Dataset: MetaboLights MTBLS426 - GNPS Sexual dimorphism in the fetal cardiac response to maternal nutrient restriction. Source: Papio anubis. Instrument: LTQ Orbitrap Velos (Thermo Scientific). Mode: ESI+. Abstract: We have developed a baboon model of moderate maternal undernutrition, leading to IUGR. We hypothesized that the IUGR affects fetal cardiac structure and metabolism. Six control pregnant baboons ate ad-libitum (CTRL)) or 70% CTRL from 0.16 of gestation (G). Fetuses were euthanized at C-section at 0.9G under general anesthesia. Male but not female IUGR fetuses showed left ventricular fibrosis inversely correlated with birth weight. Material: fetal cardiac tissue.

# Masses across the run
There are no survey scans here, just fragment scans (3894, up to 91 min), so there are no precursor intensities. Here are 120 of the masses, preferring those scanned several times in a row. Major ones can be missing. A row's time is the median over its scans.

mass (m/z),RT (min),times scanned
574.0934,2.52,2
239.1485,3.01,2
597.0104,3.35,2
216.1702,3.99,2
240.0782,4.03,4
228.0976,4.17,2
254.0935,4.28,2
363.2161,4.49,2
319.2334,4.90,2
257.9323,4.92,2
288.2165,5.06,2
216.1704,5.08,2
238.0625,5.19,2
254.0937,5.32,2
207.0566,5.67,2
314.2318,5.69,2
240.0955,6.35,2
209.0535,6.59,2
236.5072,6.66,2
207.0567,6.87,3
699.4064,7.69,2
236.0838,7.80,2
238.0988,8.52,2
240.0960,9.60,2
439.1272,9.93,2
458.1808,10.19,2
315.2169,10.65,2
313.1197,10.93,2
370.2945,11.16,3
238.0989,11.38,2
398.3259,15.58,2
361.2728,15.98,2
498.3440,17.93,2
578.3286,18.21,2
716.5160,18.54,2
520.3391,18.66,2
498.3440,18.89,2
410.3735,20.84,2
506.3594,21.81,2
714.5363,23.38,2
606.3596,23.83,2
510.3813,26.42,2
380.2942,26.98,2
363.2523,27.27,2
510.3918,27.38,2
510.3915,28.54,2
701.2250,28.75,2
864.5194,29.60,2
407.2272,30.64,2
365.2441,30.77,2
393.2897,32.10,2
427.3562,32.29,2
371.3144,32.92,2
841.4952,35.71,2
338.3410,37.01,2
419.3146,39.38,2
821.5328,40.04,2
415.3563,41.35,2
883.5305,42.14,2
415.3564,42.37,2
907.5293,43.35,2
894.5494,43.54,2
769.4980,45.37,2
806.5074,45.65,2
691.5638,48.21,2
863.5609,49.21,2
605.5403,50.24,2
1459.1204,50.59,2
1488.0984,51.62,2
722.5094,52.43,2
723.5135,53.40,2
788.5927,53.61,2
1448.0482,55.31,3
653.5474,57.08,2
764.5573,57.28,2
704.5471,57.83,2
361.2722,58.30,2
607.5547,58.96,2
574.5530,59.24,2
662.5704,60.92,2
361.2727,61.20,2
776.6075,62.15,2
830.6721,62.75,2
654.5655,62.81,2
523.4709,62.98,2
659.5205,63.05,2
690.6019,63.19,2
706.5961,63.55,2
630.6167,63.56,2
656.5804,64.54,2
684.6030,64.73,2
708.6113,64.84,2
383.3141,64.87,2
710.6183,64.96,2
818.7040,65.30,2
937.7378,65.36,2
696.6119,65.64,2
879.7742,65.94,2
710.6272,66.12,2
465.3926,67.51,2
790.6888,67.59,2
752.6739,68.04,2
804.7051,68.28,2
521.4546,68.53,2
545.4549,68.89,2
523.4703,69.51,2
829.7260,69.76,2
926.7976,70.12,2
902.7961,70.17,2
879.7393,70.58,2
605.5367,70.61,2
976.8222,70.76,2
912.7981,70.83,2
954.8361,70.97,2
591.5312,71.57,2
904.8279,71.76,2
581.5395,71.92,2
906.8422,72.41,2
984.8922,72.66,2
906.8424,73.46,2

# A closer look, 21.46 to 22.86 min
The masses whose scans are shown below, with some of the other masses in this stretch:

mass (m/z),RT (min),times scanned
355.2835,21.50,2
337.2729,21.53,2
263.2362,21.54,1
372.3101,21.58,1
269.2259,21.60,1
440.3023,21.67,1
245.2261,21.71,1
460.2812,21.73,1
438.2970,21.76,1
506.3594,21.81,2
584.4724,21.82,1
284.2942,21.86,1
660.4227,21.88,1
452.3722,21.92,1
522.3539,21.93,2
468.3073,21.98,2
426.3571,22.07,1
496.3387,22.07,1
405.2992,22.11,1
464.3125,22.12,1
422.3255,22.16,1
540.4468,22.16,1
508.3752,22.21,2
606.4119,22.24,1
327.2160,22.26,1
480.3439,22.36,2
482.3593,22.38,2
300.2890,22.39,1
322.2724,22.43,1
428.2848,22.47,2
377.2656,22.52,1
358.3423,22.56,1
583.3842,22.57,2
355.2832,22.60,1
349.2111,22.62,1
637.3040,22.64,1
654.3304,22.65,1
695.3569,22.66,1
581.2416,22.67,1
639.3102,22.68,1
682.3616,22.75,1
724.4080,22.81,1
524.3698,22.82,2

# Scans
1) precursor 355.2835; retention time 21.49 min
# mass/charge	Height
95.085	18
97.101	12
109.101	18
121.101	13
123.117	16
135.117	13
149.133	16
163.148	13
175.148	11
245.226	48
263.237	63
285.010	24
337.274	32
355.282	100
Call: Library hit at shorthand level: MG 18:2 | C21H38O4 | [M+H]+. Double-bond position and branching are not determined. (monoacylglycerol).
Peak formulas, by exact mass: 95.085 C7H11+; 97.101 C7H13+; 109.101 C8H13+; 121.101 C9H13+; 123.117 C9H15+; 135.117 C10H15+; 149.133 C11H17+; 163.148 C12H19+; 175.148 C13H19+; 245.226 C18H29+; 263.237 C18H31O+ (loss of C3H8O3); 337.274 C21H37O3+ (loss of H2O); 355.282 C21H39O4+ (precursor)

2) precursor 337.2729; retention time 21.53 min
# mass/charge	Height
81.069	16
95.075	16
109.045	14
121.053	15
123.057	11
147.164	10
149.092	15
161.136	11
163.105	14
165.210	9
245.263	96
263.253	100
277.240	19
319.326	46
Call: Ion formula probably C21H37O3+. Some main peaks are unassigned, so the spectrum may be mixed.

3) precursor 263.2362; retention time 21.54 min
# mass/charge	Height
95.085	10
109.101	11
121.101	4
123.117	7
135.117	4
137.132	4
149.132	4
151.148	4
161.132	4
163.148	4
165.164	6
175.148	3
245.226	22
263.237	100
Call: The ion is C18H31O+. Likely class: Fatty Acyls. May be an in-source fragment.
Peak formulas, by exact mass: 95.085 C7H11+; 109.101 C8H13+; 121.101 C9H13+; 123.117 C9H15+; 135.117 C10H15+; 137.132 C10H17+; 149.132 C11H17+; 151.148 C11H19+; 161.132 C12H17+; 163.148 C12H19+; 165.164 C12H21+ (loss of C6H10O); 175.148 C13H19+ (loss of C5H12O); 245.226 C18H29+ (loss of H2O); 263.237 C18H31O+ (precursor)

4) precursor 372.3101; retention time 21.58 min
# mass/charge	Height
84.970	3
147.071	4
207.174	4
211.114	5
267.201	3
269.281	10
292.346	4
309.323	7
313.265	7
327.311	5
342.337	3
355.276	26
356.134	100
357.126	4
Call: Appears at about the same time as scan 1, and the two masses fit one molecule, C21H38O4, as [M+H]+ there and [M+NH4]+ here. The ion is then C21H42NO4+.

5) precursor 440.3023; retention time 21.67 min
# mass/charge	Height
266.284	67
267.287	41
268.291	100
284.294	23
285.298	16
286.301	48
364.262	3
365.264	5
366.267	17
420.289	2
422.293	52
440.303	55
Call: Ion formula probably C21H45NO6P+. What was isolated is the M+2 isotope of that ion.

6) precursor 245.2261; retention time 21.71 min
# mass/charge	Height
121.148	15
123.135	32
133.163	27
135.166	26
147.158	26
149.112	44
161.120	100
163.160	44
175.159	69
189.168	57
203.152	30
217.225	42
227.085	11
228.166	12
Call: Ion formula probably C18H29+. A better scan would help confirm this. Some main peaks are unassigned, so the spectrum may be mixed.

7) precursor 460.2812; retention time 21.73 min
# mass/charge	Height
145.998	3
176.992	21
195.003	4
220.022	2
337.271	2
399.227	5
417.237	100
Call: Tentatively the lipid LPE O-16:1 (C21H44NO6P, [M+Na]+).
Peak formulas, by exact mass: 176.992 C3H7NaO5P+; 399.227 C19H37NaO5P+ (loss of C2H7NO); 417.237 C19H39NaO6P+ (loss of C2H5N)

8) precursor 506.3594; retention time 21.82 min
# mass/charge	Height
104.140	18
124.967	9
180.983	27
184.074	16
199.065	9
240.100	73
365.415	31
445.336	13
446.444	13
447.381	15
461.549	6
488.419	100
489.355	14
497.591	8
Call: Ion formula probably C26H53NO6P+.

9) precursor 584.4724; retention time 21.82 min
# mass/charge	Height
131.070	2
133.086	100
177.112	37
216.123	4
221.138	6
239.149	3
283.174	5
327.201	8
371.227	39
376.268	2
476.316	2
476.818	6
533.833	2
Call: Ion formula probably C30H66NO9+. Likely class: Organooxygen compounds.
Peak formulas, by exact mass: 133.086 C6H13O3+; 177.112 C8H17O4+; 216.123 C10H18NO4+; 221.138 C10H21O5+; 283.174 C12H27O7+; 327.201 C14H31O8+; 371.227 C16H35O9+
Structure candidates for C30H62O9 [M+NH4]+, most likely first: 0.47 CCCCCCCCCCCCCCOCCOCCOCCOCCOCCOCCOCCOCCO; 0.53 not listed

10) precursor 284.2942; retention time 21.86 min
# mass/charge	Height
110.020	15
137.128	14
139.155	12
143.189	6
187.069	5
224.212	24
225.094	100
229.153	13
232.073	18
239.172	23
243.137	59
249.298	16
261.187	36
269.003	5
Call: Ion formula probably C18H38NO+. Some main peaks are unassigned, so the spectrum may be mixed.

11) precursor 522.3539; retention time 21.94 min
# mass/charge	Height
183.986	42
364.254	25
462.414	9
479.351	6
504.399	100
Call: The ion is C26H53NO7P+. A better scan would help confirm this. Some main peaks are unassigned, so the spectrum may be mixed.

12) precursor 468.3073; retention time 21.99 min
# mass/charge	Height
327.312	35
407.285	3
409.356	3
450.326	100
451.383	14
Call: Ion formula probably C22H47NO7P+. Some main peaks are unassigned, so the spectrum may be mixed.

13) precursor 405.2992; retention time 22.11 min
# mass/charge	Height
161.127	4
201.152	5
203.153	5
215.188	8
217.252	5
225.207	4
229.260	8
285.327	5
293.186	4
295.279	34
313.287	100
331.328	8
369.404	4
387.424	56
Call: Ion formula probably C25H41O4+.
Peak formulas, by exact mass: 313.287 C23H37+ (loss of C2H4O4)

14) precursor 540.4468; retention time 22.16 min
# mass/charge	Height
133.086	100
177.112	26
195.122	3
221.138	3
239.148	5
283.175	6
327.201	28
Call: Tentatively CCCCCCCCCCCCCCOCCOCCOCCOCCOCCOCCOCCO or a related isomer (C28H58O8, [M+NH4]+). Likely class: Organooxygen compounds.
Peak formulas, by exact mass: 239.148 C10H23O6+; 283.175 C12H27O7+; 327.201 C14H31O8+

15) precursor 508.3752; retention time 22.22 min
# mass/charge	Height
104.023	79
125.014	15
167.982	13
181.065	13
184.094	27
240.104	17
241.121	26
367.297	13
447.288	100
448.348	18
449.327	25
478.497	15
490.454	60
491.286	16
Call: Ion formula probably C26H55NO6P+.

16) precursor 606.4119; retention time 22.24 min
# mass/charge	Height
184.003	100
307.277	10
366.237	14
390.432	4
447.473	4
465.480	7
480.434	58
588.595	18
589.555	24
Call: Ion formula probably C31H61NO8P+. A better scan would help confirm this.

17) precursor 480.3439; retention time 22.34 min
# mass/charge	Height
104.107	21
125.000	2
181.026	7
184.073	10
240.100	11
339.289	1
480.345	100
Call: The ion is C24H51NO6P+. Likely class: Glycerophospholipids.
Peak formulas, by exact mass: 104.107 C5H14NO+; 125.000 C2H6O4P+; 181.026 C5H10O5P+; 184.073 C5H15NO4P+; 240.100 C8H19NO5P+; 480.345 C24H51NO6P+ (precursor)

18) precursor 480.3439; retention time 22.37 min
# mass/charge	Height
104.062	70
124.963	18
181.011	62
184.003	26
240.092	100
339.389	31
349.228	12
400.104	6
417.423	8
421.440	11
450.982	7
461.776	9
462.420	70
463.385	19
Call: The ion is C24H51NO6P+. A better scan would help confirm this.

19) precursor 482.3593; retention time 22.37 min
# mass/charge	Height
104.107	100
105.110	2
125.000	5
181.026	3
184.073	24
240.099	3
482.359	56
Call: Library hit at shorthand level: LPC O-16:0 | C24H52NO6P | [M+H]+. Could also be PC O-16:0. Compound class: ether lysophosphatidylcholine.
Peak formulas, by exact mass: 104.107 C5H14NO+; 125.000 C2H6O4P+; 181.026 C5H10O5P+; 184.073 C5H15NO4P+; 240.099 C8H19NO5P+; 482.359 C24H53NO6P+ (precursor)

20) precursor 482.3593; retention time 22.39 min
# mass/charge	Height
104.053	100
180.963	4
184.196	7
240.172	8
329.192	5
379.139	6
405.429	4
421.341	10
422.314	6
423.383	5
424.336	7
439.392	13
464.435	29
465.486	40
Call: The ion is C24H53NO6P+. A better scan would help confirm this. Some main peaks are unassigned, so the spectrum may be mixed.

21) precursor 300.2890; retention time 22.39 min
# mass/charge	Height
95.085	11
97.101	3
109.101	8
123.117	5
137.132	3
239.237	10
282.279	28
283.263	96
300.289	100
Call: Likely Palmitoylethanolamide, CCCCCCCCCCCCCCCC(=O)NCCO or a close isomer (C18H37NO2, [M+H]+). Likely class: Organonitrogen compounds.
Peak formulas, by exact mass: 95.085 C7H11+; 109.101 C8H13+; 123.117 C9H15+; 239.237 C16H31O+ (loss of C2H7NO); 282.279 C18H36NO+ (loss of H2O); 283.263 C18H35O2+ (loss of NH3); 300.289 C18H38NO2+ (precursor)

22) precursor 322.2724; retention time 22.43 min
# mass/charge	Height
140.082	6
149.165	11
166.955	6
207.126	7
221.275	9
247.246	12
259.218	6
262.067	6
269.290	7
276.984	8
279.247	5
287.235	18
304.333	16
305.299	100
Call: Ion formula probably C20H36NO2+. Some main peaks are unassigned, so the spectrum may be mixed.

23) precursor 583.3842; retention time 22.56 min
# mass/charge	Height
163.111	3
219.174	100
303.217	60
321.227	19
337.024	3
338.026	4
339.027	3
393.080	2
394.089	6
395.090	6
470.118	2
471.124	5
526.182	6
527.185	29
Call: Formula candidates: C32H55O9+ 0.22.

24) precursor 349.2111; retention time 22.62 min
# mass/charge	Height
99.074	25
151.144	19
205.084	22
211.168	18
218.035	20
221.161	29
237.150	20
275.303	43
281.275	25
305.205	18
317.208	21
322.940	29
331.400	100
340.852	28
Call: Ion formula probably C19H29N2O4+. Some main peaks are unassigned, so the spectrum may be mixed.

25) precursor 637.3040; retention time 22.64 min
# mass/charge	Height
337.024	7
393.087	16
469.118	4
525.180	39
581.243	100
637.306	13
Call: Formula candidates: C29H49O15+ 0.83. Top candidate: [M+H]+ of C29H48O15. If C29H49O15+: peaks explained: 581.243 C25H41O15+, 525.180 C21H33O15+, 469.118 C17H25O15+, 393.087 C11H21O15+. Mass differences fit C4H8 to 581.243.

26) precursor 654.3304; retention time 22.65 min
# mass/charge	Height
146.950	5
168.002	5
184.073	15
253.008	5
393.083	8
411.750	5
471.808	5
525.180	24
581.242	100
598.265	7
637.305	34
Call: Ion formula probably C33H54NO8P2+.
Peak formulas, by exact mass: 184.073 C5H15NO4P+; 525.180 C25H35O8P2+; 581.242 C29H43O8P2+ (loss of C4H11N); 637.305 C33H51O8P2+ (loss of NH3)
Structure candidates for C33H50O8P2 [M+NH4]+, most likely first: 0.33 CC(C)(C)c1ccc(OP2(=O)OCC3(CO2)COP(=O)(Oc2ccc(C(C)(C)C)cc2C(C)(C)C)OC3)c(C(C)(C)C)c1; 0.67 not listed

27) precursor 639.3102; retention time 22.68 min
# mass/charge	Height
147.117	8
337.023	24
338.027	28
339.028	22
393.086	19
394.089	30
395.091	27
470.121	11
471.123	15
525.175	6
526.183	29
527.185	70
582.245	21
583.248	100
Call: Mass differences fit C4H8 to 583.248. Small ions: 147.117 C11H15+.

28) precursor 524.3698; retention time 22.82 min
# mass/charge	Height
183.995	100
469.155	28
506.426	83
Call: Ion formula probably C26H55NO7P+. A better scan would help confirm this. Some main peaks are unassigned, so the spectrum may be mixed.

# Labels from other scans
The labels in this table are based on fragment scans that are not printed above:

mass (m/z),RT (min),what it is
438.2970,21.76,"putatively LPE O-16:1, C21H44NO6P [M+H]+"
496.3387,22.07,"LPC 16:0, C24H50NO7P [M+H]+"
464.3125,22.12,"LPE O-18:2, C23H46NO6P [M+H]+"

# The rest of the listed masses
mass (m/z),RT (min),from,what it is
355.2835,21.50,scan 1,"putatively MG 18:2, C21H38O4 [M+H]+"
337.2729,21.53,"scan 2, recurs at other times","tentatively C21H37O3+ (the spectrum may be mixed) (perhaps background, or a peak's tail)"
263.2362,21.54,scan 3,C18H31O+
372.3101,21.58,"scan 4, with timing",probably [M+NH4]+ of the molecule that gives 355.2835 (putatively MG 18:2)
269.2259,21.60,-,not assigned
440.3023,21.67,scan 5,perhaps an isotope peak of C21H45NO6P+
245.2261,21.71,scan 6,tentatively C18H29+ (the spectrum may be mixed)
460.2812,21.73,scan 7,"tentatively LPE O-16:1, C21H44NO6P [M+Na]+"
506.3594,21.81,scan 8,tentatively C26H53NO6P+
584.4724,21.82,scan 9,tentatively C30H66NO9+
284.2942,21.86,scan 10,tentatively C18H38NO+ (the spectrum may be mixed)
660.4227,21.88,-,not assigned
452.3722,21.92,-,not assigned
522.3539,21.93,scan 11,probably C26H53NO7P+ (the spectrum may be mixed)
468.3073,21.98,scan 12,tentatively C22H47NO7P+ (the spectrum may be mixed)
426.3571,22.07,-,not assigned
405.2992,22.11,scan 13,tentatively C25H41O4+
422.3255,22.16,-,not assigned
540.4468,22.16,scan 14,"tentatively CCCCCCCCCCCCCCOCCOCCOCCOCCOCCOCCOCCO or an isomer, C28H58O8 [M+NH4]+, usually a lab contaminant"
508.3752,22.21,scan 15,tentatively C26H55NO6P+
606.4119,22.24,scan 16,tentatively C31H61NO8P+
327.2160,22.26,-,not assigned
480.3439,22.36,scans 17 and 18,C24H51NO6P+
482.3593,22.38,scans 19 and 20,"putatively LPC O-16:0 or an isomer, C24H52NO6P [M+H]+"
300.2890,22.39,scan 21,"likely Palmitoylethanolamide or an isomer, C18H37NO2 [M+H]+"
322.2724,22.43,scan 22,tentatively C20H36NO2+ (the spectrum may be mixed)
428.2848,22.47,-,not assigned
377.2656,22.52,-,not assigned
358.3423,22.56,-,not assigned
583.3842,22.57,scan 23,not assigned
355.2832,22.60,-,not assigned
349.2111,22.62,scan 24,tentatively C19H29N2O4+ (the spectrum may be mixed)
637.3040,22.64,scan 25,not assigned
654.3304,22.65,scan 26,tentatively C33H54NO8P2+
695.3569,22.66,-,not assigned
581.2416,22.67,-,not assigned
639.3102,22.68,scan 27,not assigned
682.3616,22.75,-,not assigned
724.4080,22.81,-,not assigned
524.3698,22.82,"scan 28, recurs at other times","tentatively C26H55NO7P+ (the spectrum may be mixed) (perhaps background, or a peak's tail)"

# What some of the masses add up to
- At 21.50 min, 2 masses probably come from one molecule, putatively MG 18:2 (C21H38O4): 355.2835 [M+H]+ and 372.3101 [M+NH4]+.